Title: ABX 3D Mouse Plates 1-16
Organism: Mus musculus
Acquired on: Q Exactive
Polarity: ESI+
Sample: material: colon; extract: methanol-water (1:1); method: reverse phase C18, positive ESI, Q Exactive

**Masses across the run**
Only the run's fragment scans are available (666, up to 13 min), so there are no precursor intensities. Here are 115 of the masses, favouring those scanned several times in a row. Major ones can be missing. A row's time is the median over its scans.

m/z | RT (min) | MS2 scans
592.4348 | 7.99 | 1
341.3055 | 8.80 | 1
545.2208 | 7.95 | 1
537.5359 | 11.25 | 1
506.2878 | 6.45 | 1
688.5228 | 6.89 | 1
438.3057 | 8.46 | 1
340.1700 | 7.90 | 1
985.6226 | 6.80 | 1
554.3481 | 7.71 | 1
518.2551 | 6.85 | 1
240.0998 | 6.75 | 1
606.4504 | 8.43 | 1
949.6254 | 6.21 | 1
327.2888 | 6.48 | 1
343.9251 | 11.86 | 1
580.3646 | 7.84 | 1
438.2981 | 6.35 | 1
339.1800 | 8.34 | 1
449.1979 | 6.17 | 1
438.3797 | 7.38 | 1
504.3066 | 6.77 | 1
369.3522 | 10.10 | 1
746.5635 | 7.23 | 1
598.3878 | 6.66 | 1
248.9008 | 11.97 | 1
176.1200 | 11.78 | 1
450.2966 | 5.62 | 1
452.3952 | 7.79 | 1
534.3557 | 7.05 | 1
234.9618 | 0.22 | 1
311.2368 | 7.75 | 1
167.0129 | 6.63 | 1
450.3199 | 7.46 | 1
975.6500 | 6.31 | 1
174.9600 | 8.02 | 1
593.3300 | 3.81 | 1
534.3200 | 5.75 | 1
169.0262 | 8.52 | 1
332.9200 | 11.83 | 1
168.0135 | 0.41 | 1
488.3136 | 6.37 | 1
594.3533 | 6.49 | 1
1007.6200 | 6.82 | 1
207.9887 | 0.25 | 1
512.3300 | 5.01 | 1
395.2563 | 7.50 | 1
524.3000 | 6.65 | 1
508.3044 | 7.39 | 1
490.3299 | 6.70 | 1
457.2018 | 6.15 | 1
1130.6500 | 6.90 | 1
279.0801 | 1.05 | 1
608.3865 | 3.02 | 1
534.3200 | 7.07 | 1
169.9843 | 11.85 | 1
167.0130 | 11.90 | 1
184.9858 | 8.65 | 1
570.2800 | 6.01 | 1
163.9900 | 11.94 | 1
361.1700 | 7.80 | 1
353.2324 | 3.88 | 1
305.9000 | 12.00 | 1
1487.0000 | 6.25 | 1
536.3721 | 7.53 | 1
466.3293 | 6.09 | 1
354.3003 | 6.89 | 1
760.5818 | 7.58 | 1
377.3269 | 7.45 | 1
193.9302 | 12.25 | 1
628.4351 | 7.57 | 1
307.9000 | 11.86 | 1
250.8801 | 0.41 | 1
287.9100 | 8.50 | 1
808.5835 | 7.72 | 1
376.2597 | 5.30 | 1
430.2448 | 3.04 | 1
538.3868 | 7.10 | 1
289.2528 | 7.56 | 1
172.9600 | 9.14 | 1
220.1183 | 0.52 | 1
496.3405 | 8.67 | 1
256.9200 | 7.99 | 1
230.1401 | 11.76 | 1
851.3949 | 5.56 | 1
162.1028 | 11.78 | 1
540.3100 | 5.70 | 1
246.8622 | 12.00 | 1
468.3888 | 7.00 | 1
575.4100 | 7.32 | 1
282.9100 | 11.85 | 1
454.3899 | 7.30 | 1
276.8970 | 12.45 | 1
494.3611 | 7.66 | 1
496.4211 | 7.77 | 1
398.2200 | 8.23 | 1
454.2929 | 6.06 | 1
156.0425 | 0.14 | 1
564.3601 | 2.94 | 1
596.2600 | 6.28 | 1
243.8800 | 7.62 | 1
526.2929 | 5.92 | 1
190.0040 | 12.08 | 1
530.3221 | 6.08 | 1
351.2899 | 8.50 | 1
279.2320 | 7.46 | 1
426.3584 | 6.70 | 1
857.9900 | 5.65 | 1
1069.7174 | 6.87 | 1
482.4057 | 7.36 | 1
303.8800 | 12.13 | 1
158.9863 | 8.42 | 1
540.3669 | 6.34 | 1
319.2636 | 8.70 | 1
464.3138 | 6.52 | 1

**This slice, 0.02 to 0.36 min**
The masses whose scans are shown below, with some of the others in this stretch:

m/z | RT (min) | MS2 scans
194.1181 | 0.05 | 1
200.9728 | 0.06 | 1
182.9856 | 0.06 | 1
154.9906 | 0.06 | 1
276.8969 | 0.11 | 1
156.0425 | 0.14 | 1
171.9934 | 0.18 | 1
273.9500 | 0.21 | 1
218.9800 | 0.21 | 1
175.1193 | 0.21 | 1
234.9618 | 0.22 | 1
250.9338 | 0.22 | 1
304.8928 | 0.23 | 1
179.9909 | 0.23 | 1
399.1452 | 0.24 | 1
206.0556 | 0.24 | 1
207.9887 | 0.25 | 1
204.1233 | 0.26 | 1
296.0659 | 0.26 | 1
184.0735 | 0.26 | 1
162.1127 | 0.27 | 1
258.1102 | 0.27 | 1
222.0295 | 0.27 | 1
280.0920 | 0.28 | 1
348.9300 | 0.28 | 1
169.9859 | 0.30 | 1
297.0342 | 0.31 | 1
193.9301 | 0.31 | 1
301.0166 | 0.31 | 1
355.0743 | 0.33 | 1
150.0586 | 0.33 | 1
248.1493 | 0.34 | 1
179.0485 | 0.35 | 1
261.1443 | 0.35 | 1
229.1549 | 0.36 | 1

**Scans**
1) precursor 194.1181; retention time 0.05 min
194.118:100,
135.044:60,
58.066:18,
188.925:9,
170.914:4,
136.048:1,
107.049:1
[M]+ of C11H16NO2; best candidate, uncertain: (4-carboxyphenyl)methyl-trimethylazanium, C[N+](C)(C)Cc1ccc(C(=O)O)cc1. Estimated probability 0.57.
Structure candidates for C11H16NO2 [M]+, most likely first:
(4-carboxyphenyl)methyl-trimethylazanium, C[N+](C)(C)Cc1ccc(C(=O)O)cc1, p=57%
(3-carboxyphenyl)methyl-trimethylazanium, C[N+](C)(C)Cc1cccc(C(=O)O)c1, p=6%
something else, p=37%
Assigned peaks:
m/z 194.118 C11H16NO2+ precursor
m/z 135.044 C8H7O2+ (C3H9N lost)
m/z 58.066 C3H8N+

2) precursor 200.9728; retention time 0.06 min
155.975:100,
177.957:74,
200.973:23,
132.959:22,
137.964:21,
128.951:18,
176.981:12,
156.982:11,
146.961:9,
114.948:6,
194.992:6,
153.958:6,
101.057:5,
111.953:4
Reads as inorganic or metal-containing ion. Estimated probability 0.80.

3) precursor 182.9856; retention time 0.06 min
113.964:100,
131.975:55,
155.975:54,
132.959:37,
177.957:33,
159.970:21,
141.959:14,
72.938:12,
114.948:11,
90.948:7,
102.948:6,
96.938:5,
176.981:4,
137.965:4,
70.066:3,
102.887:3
Reads as inorganic or metal-containing ion. Estimated probability 0.80.

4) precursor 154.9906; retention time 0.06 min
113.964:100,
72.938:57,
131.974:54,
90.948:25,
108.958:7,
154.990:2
Reads as inorganic or metal-containing ion. Estimated probability 0.80.

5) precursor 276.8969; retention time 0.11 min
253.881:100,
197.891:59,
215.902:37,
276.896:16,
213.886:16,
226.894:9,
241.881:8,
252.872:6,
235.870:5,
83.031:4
Reads as inorganic or metal-containing ion. Estimated probability 0.80.

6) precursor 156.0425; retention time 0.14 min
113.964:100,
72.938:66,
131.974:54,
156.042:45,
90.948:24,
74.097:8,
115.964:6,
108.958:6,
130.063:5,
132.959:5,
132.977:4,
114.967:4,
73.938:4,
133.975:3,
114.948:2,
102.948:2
Reads as inorganic or metal-containing ion. This scan alone may not settle the call. Estimated probability 0.76.

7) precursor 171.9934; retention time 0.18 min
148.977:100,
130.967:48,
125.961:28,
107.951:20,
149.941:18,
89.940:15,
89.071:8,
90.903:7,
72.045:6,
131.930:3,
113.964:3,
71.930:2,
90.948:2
Reads as inorganic or metal-containing ion. Estimated probability 0.80.

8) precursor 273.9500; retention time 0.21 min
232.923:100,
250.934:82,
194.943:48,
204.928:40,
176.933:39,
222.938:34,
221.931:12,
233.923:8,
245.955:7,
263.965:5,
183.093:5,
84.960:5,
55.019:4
Reads as inorganic or metal-containing ion. Estimated probability 0.80.

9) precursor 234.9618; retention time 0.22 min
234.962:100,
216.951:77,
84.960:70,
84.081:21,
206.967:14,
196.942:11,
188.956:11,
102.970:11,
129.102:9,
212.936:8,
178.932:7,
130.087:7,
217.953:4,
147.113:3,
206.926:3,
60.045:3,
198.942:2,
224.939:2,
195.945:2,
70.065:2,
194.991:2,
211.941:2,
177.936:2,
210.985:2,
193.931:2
Reads as inorganic or metal-containing ion. This scan alone may not settle the call. Estimated probability 0.78.

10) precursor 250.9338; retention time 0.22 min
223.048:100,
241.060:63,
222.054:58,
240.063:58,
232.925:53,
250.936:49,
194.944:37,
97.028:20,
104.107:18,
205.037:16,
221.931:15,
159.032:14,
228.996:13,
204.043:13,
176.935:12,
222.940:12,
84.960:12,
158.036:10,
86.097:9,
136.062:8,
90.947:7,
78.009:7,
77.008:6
Reads as inorganic or metal-containing ion. This scan alone may not settle the call. Estimated probability 0.78.

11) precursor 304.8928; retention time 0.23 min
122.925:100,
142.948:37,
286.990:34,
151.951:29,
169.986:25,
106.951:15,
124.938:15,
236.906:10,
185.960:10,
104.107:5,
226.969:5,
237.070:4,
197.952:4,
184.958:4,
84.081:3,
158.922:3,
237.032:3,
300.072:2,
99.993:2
Reads as inorganic or metal-containing ion. Estimated probability 0.80.

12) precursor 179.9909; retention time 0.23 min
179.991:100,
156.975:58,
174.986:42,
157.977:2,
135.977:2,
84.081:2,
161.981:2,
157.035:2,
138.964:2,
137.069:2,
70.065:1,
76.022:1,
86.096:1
Reads as inorganic or metal-containing ion. Estimated probability 0.80.

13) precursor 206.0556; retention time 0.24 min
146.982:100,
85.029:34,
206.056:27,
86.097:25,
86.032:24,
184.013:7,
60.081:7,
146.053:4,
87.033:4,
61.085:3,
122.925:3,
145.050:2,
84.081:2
[M+Na]+ of C5H14NO4P; best candidate, uncertain: Phosphocholine, C[N+](C)(C)CCOP(=O)([O-])O. Estimated probability 0.67.
Structure candidates for C5H14NO4P [M+Na]+, most likely first:
Phosphocholine, C[N+](C)(C)CCOP(=O)([O-])O, p=67%
something else, p=33%
Assigned peaks:
m/z 206.056 C5H14NNaO4P+ precursor
m/z 146.982 C2H5NaO4P+ (C3H9N lost)
m/z 86.097 C5H12N+
m/z 60.081 C3H10N+

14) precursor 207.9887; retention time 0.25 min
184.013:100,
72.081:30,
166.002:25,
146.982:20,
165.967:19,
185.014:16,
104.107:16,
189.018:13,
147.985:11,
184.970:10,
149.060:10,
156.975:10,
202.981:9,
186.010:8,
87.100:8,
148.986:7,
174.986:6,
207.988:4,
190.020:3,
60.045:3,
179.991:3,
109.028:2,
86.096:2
Reads as inorganic or metal-containing ion. This scan alone may not settle the call. Estimated probability 0.78.

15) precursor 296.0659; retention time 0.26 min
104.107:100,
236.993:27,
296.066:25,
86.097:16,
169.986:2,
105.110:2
[M+K]+ of C8H20NO6P, probably Glycero-3-phosphocholine, C[N+](C)(C)CCOP(=O)([O-])OCC(O)CO. Estimated probability 0.87. Class: Glycerophospholipids.
Structure candidates for C8H20NO6P [M+K]+, most likely first:
Glycero-3-phosphocholine, C[N+](C)(C)CCOP(=O)([O-])OCC(O)CO, p=87%
something else, p=13%
Assigned peaks:
m/z 296.066 C8H20KNO6P+ precursor
m/z 236.993 C5H11KO6P+ from *CCOP(=O)([O-])OCC(O)CO
m/z 104.107 C5H14NO+ choline
m/z 86.097 C5H12N+

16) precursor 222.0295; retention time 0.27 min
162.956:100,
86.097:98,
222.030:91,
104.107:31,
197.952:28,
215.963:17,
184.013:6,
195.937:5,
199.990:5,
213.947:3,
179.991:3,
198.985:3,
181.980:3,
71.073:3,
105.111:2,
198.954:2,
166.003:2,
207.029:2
Appears at about the same time as scan 13, and the two masses fit one molecule, C5H14NO4P, as [M+Na]+ there and [M+K]+ here. [M+K]+ of C5H14NO4P; best candidate, uncertain: Phosphocholine, C[N+](C)(C)CCOP(=O)([O-])O. Estimated probability 0.63. Class: Organic phosphoric acids and derivatives.
Structure candidates for C5H14NO4P [M+K]+, most likely first:
Phosphocholine, C[N+](C)(C)CCOP(=O)([O-])O, p=63%
something else, p=37%
Assigned peaks:
m/z 222.030 C5H14KNO4P+ precursor
m/z 162.956 C2H5KO4P+ (C3H9N lost)
m/z 104.107 C5H14NO+
m/z 86.097 C5H12N+

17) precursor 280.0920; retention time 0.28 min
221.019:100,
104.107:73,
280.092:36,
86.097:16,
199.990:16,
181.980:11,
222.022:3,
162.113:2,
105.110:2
Appears at about the same time as scan 15, and together they fit one molecule, C8H20NO6P, as [M+K]+ there and [M+Na]+ here. C8H20NO6P, seen as [M+Na]+; assigned to Glycero-3-phosphocholine, C[N+](C)(C)CCOP(=O)([O-])OCC(O)CO. Estimated probability 0.97. Class: Glycerophospholipids.
Structure candidates for C8H20NO6P [M+Na]+, most likely first:
Glycero-3-phosphocholine, C[N+](C)(C)CCOP(=O)([O-])OCC(O)CO, p=97%
something else, p=3%
Assigned peaks:
m/z 280.092 C8H20NNaO6P+ precursor
m/z 221.019 C5H11NaO6P+ from *CCOP(=O)([O-])OCC(O)CO
m/z 104.107 C5H14NO+ choline
m/z 86.097 C5H12N+

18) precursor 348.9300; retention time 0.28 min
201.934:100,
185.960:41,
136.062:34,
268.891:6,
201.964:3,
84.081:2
Reads as inorganic or metal-containing ion. Estimated probability 0.80.

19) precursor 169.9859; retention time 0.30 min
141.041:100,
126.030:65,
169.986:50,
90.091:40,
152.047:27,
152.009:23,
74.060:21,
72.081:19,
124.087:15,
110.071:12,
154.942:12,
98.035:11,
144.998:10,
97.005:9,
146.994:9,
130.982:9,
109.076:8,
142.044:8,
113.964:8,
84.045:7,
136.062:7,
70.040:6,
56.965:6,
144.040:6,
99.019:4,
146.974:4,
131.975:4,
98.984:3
Unknown.

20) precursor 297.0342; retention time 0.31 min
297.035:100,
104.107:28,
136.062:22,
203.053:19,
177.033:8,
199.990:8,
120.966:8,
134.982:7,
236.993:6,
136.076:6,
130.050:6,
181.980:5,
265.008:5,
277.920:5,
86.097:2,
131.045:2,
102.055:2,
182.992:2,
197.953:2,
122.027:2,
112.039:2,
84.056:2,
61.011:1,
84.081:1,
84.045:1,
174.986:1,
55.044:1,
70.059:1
Tentative composition C7H15NaO9P+. Another ion of the same compound would help confirm this.

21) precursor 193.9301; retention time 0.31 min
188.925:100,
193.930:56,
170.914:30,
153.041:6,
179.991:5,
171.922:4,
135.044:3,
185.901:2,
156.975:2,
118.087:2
Reads as inorganic or metal-containing ion. Estimated probability 0.80.

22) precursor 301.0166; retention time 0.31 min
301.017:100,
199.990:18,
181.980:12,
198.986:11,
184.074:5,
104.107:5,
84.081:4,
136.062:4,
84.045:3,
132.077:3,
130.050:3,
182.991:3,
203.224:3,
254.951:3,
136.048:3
Small ions: 84.081 C5H10N+, 84.045 C4H6NO+. Possible markers: 84.081 (lysine or pipecolate immonium), 84.045 (glutamate or glutamine fragment).

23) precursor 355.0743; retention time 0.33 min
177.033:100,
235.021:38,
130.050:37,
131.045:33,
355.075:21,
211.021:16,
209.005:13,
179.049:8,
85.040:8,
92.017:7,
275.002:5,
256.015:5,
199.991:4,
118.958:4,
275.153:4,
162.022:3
Likely Cys-Gly disulfide, NC(CSSCC(N)C(=O)NCC(=O)O)C(=O)NCC(=O)O or a close isomer (C10H18N4O6S2, [M+H]+). Estimated probability 0.72. Class: Carboxylic acids and derivatives.
Assigned peaks:
m/z 355.075 C10H19N4O6S2+ precursor
m/z 235.021 C7H11N2O3S2+
m/z 211.021 C5H11N2O3S2+
m/z 209.005 C5H9N2O3S2+
m/z 179.049 C5H11N2O3S+
m/z 177.033 C5H9N2O3S+
m/z 131.045 C4H7N2O3+
m/z 130.050 C5H8NO3+
m/z 92.017 C2H6NOS+
m/z 85.040 C3H5N2O+

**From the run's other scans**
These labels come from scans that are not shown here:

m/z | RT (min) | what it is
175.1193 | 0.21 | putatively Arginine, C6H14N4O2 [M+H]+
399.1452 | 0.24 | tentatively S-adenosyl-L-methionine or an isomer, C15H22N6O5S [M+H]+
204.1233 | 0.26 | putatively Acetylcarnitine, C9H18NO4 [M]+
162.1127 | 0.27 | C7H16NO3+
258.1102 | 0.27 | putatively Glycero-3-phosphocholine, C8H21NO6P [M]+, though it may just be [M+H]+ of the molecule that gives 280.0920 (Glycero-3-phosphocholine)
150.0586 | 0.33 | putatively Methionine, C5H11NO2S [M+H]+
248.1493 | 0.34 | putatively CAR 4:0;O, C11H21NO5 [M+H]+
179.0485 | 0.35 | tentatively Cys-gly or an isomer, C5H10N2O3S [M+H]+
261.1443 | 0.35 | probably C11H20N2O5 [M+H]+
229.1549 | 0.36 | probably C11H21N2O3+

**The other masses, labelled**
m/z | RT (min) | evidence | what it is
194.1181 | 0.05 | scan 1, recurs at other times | tentatively (4-carboxyphenyl)methyl-trimethylazanium, C11H16NO2 [M]+, usually a lab contaminant (perhaps background, or a peak's tail)
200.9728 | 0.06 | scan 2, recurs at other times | probably an inorganic or metal-containing ion (perhaps background, or a peak's tail)
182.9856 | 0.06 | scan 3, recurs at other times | probably an inorganic or metal-containing ion (perhaps background, or a peak's tail)
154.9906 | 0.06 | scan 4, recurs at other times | probably an inorganic or metal-containing ion (perhaps background, or a peak's tail)
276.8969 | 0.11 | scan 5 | probably an inorganic or metal-containing ion
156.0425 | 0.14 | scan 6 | probably an inorganic or metal-containing ion
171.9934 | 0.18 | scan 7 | probably an inorganic or metal-containing ion
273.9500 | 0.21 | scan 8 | probably an inorganic or metal-containing ion
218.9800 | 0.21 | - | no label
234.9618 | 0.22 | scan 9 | probably an inorganic or metal-containing ion
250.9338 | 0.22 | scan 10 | probably an inorganic or metal-containing ion
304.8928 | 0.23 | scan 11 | probably an inorganic or metal-containing ion
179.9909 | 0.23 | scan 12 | probably an inorganic or metal-containing ion
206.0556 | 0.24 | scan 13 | tentatively Phosphocholine, C5H14NO4P [M+Na]+
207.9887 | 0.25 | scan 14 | probably an inorganic or metal-containing ion
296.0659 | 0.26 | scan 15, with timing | probably [M+K]+ of the molecule that gives 280.0920 (Glycero-3-phosphocholine)
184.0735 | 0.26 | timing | probably [M+H]+ of the molecule that gives 206.0556 (tentatively Phosphocholine)
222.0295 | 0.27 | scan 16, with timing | probably [M+K]+ of the molecule that gives 206.0556 (tentatively Phosphocholine)
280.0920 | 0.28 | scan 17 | Glycero-3-phosphocholine, C8H20NO6P [M+Na]+
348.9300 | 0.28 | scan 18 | probably an inorganic or metal-containing ion
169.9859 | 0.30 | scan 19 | no label
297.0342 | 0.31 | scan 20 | tentatively C7H15NaO9P+
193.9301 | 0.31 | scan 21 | probably an inorganic or metal-containing ion
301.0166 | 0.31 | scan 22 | no label
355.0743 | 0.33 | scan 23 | likely Cys-Gly disulfide or an isomer, C10H18N4O6S2 [M+H]+

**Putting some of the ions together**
- At 0.24 min, 3 masses probably come from one molecule, tentatively Phosphocholine (C5H14NO4P): 206.0556 [M+Na]+, 184.0735 [M+H]+ and 222.0295 [M+K]+.
- At 0.28 min, 2 masses probably come from one molecule, Glycero-3-phosphocholine (C8H20NO6P): 280.0920 [M+Na]+ and 296.0659 [M+K]+.